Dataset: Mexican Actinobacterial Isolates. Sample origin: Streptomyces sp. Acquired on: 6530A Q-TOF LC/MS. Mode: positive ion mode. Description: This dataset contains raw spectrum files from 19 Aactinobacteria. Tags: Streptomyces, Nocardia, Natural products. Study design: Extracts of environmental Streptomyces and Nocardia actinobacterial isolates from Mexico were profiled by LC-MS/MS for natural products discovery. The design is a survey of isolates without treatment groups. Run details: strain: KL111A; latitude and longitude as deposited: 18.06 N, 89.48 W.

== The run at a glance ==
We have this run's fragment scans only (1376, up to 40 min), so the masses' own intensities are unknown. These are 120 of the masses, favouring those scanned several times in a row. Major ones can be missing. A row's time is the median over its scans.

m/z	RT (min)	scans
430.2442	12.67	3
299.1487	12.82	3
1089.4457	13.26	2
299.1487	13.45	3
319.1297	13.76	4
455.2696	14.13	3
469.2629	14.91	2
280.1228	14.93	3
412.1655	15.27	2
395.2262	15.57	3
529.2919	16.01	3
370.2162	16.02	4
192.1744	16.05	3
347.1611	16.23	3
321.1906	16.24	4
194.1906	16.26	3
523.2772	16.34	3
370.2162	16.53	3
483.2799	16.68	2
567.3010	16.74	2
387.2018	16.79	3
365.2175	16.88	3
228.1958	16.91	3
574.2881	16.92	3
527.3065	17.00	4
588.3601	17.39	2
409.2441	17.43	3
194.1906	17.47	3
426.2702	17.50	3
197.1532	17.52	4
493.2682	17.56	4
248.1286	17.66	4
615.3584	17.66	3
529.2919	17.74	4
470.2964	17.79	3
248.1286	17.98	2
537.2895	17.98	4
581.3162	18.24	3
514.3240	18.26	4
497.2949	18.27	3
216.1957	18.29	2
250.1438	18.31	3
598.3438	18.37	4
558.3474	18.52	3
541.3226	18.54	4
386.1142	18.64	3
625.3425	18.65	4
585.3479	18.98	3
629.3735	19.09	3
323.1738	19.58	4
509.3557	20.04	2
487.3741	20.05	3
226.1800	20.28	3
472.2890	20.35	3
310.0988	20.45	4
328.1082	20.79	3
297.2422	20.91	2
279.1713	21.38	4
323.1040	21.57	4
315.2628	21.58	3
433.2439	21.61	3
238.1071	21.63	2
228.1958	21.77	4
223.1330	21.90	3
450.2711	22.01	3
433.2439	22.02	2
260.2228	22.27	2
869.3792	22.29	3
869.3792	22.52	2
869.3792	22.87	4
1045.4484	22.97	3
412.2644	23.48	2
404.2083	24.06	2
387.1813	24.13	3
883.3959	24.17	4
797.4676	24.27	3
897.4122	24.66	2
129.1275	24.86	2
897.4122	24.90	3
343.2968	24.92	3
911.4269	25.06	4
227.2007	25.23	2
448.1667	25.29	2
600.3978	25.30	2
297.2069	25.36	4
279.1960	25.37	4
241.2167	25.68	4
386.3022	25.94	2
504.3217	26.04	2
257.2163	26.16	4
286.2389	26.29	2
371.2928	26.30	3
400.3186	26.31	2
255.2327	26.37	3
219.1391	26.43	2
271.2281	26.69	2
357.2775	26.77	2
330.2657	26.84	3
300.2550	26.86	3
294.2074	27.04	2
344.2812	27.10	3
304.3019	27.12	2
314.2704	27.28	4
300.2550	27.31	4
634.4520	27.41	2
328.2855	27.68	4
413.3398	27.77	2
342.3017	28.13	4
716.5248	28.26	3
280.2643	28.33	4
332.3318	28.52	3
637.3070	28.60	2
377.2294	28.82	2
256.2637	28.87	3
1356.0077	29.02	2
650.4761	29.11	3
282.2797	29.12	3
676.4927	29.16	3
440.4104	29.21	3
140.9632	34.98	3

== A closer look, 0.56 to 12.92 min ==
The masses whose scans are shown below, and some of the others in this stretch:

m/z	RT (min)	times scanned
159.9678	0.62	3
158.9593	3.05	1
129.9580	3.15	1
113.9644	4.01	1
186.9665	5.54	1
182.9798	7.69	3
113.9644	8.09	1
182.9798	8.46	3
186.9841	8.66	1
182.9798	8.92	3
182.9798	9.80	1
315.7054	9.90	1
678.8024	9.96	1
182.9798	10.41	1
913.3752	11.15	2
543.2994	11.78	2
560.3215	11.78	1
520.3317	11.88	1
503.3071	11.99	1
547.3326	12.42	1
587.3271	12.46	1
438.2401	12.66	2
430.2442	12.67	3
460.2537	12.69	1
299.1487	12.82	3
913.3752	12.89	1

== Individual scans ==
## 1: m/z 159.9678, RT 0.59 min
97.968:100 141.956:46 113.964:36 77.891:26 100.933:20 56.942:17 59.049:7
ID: Likely inorganic or metal-containing ion.

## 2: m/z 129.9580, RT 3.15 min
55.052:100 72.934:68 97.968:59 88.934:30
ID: Likely inorganic or metal-containing ion.

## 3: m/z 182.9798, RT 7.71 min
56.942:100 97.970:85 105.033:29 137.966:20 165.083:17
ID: Likely inorganic or metal-containing ion. This scan alone may not settle the call.

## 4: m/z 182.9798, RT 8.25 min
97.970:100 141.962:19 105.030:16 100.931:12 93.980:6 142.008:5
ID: Likely inorganic or metal-containing ion. This scan alone may not settle the call.

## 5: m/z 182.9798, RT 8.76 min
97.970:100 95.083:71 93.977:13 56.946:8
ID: Likely inorganic or metal-containing ion. This scan alone may not settle the call.

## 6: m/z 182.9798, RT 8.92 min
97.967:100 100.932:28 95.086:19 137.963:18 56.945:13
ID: Likely inorganic or metal-containing ion. This scan alone may not settle the call.

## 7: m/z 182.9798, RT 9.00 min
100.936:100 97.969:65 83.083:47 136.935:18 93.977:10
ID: Likely inorganic or metal-containing ion. This scan alone may not settle the call.

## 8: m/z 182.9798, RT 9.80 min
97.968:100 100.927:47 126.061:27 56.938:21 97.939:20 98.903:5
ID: Likely inorganic or metal-containing ion.

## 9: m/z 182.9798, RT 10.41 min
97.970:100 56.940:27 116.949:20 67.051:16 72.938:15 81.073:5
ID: Likely inorganic or metal-containing ion. This scan alone may not settle the call.

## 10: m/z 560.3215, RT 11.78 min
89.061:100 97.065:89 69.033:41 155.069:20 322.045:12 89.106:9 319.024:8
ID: By mass alone: 89.106 C4H13N2+, 89.061 C4H9O2+. Possible markers: 89.061 (polyethylene glycol unit).

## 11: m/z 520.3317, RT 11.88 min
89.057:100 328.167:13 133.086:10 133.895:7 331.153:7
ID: Ion formula probably C22H50NO12+. This ion alone may not settle the call. Some main peaks are unassigned, so the spectrum may be mixed.

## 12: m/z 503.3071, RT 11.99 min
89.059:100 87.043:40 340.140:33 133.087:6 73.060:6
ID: C22H46O12, seen as [M+H]+; assigned to undecaethylene glycol, OCCOCCOCCOCCOCCOCCOCCOCCOCCOCCOCCO. Class: Organooxygen compounds.
Peaks: 133.087 C6H13O3+ (*CCOCCOCCO); 89.059 C4H9O2+ (*CCOCCO); 87.043 C4H7O2+
Possible structures for C22H46O12 [M+H]+ (probability): undecaethylene glycol, OCCOCCOCCOCCOCCOCCOCCOCCOCCOCCOCCO 0.90; other 0.10

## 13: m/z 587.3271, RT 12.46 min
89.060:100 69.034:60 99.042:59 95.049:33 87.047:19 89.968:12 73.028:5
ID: By mass alone: 89.060 C4H9O2+, 73.028 C3H5O2+. Possible markers: 89.060 (polyethylene glycol unit).

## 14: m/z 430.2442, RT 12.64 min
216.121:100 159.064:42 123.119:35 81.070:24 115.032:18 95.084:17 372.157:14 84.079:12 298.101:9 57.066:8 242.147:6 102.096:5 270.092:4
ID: [M+H]+ of C21H35NO8, probably COC(=O)CCC(=O)OCCN1C(C)(C)CC(OC(=O)CCC(=O)OC)CC1(C)C.
Peaks: 216.121 C10H18NO4+; 159.064 C7H11O4+ (*CCOC(=O)CCC(=O)OC); 95.084 C7H11+; 84.079 C5H10N+ tetrahydropyridinium (piperidine type); 81.070 C6H9+
Possible structures for C21H35NO8 [M+H]+ (probability): COC(=O)CCC(=O)OCCN1C(C)(C)CC(OC(=O)CCC(=O)OC)CC1(C)C 0.73; other 0.27

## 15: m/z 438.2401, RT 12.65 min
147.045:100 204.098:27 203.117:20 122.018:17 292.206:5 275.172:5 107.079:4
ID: [M+H]+ of C25H31N3O4, probably Dicoumaroyl Spermidine, O=C(C=Cc1ccc(O)cc1)NCCCCNCCCNC(=O)C=Cc1ccc(O)cc1.
Peaks: 292.206 C21H26N+ (C4H6N2O4 lost); 275.172 C16H23N2O2+ (C9H9NO2 lost); 204.098 C7H14N3O4+; 203.117 C12H15N2O+; 147.045 C9H7O2+ coumaroyl acylium
Possible structures for C25H31N3O4 [M+H]+ (probability): Dicoumaroyl Spermidine, O=C(C=Cc1ccc(O)cc1)NCCCCNCCCNC(=O)C=Cc1ccc(O)cc1 0.74; O=C1CC(c2ccc(O)cc2)NCCCN(C(=O)C=Cc2ccc(O)cc2)CCCCN1 0.07; other 0.19

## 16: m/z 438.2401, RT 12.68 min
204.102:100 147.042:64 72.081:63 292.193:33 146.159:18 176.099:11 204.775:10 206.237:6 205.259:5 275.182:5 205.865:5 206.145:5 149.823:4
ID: [M+H]+ of C25H31N3O4, probably Dicoumaroyl Spermidine, O=C(C=Cc1ccc(O)cc1)NCCCCNCCCNC(=O)C=Cc1ccc(O)cc1.
Peaks: 204.102 C12H14NO2+ (*CCCNC(=O)C=Cc1ccc(O)cc1); 72.081 C4H10N+
Possible structures for C25H31N3O4 [M+H]+ (probability): Dicoumaroyl Spermidine, O=C(C=Cc1ccc(O)cc1)NCCCCNCCCNC(=O)C=Cc1ccc(O)cc1 0.77; other 0.23

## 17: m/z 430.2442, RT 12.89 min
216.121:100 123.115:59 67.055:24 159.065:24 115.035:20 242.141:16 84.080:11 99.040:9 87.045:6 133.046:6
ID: [M+H]+ of C21H35NO8, probably COC(=O)CCC(=O)OCCN1C(C)(C)CC(OC(=O)CCC(=O)OC)CC1(C)C.
Peaks: 216.121 C10H18NO4+; 159.065 C7H11O4+ (*CCOC(=O)CCC(=O)OC); 123.115 C9H15+; 87.045 C4H7O2+ (*CCC(=O)OC); 84.080 C5H10N+ tetrahydropyridinium (piperidine type); 67.055 C5H7+
Possible structures for C21H35NO8 [M+H]+ (probability): COC(=O)CCC(=O)OCCN1C(C)(C)CC(OC(=O)CCC(=O)OC)CC1(C)C 0.75; other 0.25

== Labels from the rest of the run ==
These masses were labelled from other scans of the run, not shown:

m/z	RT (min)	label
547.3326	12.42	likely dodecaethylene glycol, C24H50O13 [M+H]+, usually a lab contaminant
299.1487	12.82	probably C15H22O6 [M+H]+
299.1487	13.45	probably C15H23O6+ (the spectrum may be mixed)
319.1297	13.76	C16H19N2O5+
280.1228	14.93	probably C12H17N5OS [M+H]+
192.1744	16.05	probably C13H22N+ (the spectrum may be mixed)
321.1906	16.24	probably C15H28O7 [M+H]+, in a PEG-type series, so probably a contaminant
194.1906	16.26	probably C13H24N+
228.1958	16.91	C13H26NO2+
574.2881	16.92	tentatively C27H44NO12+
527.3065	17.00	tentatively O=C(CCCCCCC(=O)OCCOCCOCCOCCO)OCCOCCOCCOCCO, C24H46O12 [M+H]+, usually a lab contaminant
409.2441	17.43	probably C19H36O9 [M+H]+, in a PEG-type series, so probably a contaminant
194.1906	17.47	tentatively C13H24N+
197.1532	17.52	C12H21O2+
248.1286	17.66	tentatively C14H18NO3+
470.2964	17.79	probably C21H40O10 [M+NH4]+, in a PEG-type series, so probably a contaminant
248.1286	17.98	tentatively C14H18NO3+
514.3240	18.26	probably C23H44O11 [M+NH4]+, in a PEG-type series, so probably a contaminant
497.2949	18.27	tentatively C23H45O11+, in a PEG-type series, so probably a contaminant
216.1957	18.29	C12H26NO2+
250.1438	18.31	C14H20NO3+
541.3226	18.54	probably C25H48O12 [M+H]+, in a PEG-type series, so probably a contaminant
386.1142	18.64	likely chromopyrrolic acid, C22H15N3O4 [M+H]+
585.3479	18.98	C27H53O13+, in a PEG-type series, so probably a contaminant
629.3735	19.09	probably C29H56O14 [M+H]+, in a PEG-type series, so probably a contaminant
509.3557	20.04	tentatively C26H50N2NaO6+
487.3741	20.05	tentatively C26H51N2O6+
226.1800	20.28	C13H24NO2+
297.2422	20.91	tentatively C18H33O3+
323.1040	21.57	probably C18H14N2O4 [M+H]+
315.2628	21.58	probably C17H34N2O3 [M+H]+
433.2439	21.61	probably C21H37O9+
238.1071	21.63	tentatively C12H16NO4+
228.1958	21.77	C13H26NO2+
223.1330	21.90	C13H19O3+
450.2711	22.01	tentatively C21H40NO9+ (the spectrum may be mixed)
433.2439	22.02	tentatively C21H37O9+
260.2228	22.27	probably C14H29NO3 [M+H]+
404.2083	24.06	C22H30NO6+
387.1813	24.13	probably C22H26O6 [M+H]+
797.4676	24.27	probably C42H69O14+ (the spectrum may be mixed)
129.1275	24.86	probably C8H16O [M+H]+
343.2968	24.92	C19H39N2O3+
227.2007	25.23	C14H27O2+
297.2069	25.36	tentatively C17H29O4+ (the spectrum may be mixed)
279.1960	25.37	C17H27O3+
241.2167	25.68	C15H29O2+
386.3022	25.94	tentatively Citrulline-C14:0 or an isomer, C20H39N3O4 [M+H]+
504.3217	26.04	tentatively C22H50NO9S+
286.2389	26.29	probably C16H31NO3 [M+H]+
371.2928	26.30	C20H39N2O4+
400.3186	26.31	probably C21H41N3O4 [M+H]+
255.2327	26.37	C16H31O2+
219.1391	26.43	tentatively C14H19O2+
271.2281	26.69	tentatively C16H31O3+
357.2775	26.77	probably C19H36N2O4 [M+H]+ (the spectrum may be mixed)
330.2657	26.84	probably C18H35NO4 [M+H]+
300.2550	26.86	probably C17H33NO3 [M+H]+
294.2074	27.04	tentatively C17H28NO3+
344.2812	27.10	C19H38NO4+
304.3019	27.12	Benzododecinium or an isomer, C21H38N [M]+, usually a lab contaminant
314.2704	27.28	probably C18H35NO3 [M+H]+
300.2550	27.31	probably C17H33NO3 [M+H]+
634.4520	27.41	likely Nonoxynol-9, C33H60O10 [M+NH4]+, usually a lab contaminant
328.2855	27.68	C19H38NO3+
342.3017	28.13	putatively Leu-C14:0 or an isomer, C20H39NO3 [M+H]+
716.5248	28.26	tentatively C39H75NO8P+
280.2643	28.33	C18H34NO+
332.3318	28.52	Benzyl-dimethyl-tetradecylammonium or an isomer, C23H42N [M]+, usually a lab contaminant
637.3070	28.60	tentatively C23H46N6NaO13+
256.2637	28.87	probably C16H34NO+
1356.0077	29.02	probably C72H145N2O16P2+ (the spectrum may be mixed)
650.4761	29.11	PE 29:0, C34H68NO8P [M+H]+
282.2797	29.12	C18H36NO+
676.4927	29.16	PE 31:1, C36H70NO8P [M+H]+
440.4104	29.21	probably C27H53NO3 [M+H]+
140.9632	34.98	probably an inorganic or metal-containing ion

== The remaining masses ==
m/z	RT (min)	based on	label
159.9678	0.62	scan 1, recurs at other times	probably an inorganic or metal-containing ion (perhaps background, or a peak's tail)
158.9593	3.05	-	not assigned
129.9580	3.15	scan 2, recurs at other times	probably an inorganic or metal-containing ion (perhaps background, or a peak's tail)
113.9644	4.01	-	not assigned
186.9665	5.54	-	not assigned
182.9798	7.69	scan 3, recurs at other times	probably an inorganic or metal-containing ion (perhaps background, or a peak's tail)
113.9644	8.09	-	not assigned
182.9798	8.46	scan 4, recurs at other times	probably an inorganic or metal-containing ion (perhaps background, or a peak's tail)
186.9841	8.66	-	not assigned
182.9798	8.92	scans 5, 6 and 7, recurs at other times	probably an inorganic or metal-containing ion (perhaps background, or a peak's tail)
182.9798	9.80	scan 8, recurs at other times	probably an inorganic or metal-containing ion (perhaps background, or a peak's tail)
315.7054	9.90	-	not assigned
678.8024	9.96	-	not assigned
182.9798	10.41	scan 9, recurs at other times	probably an inorganic or metal-containing ion (perhaps background, or a peak's tail)
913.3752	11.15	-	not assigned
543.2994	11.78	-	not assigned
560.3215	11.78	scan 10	not assigned
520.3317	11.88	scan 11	tentatively C22H50NO12+ (the spectrum may be mixed)
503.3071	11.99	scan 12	undecaethylene glycol, C22H46O12 [M+H]+, usually a lab contaminant
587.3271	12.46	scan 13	not assigned
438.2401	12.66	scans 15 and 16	likely Dicoumaroyl Spermidine, C25H31N3O4 [M+H]+
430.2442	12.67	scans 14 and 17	likely COC(=O)CCC(=O)OCCN1C(C)(C)CC(OC(=O)CCC(=O)OC)CC1(C)C, C21H35NO8 [M+H]+, usually a lab contaminant
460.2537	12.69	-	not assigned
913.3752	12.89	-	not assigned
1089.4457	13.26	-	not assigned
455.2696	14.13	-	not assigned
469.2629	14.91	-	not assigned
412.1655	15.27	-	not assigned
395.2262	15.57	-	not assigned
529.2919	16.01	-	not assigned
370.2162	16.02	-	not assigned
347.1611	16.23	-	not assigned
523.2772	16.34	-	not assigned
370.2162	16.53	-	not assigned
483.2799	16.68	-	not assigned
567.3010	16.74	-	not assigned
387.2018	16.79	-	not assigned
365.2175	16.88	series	likely an ethoxylated polymer, one of a series with steps of C2H4O
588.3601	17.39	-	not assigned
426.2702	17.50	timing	probably [M+NH4]+ of the molecule that gives 409.2441 (C19H36O9), in a PEG-type series, so probably a contaminant
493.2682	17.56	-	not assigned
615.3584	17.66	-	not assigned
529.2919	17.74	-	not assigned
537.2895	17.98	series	likely an ethoxylated polymer, one of a series with steps of C2H4O
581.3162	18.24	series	likely an ethoxylated polymer, one of a series with steps of C2H4O
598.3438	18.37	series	likely an ethoxylated polymer, one of a series with steps of C2H4O
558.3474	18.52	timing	probably [M+NH4]+ of the molecule that gives 541.3226 (C25H48O12), in a PEG-type series, so probably a contaminant
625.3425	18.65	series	likely an ethoxylated polymer, one of a series with steps of C2H4O
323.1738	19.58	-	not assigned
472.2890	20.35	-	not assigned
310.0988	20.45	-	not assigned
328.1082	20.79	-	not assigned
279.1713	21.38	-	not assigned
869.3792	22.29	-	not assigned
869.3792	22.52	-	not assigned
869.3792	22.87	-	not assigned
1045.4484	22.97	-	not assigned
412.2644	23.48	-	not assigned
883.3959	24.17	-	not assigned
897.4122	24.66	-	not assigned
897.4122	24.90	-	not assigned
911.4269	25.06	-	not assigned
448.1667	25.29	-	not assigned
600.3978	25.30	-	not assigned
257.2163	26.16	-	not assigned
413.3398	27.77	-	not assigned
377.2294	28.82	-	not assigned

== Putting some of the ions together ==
- At 17.43 min, 2 masses probably come from one molecule, C19H36O9, in a PEG-type series, so probably a contaminant: 409.2441 [M+H]+ and 426.2702 [M+NH4]+.
- At 18.54 min, 2 masses probably come from one molecule, C25H48O12, in a PEG-type series, so probably a contaminant: 541.3226 [M+H]+ and 558.3474 [M+NH4]+.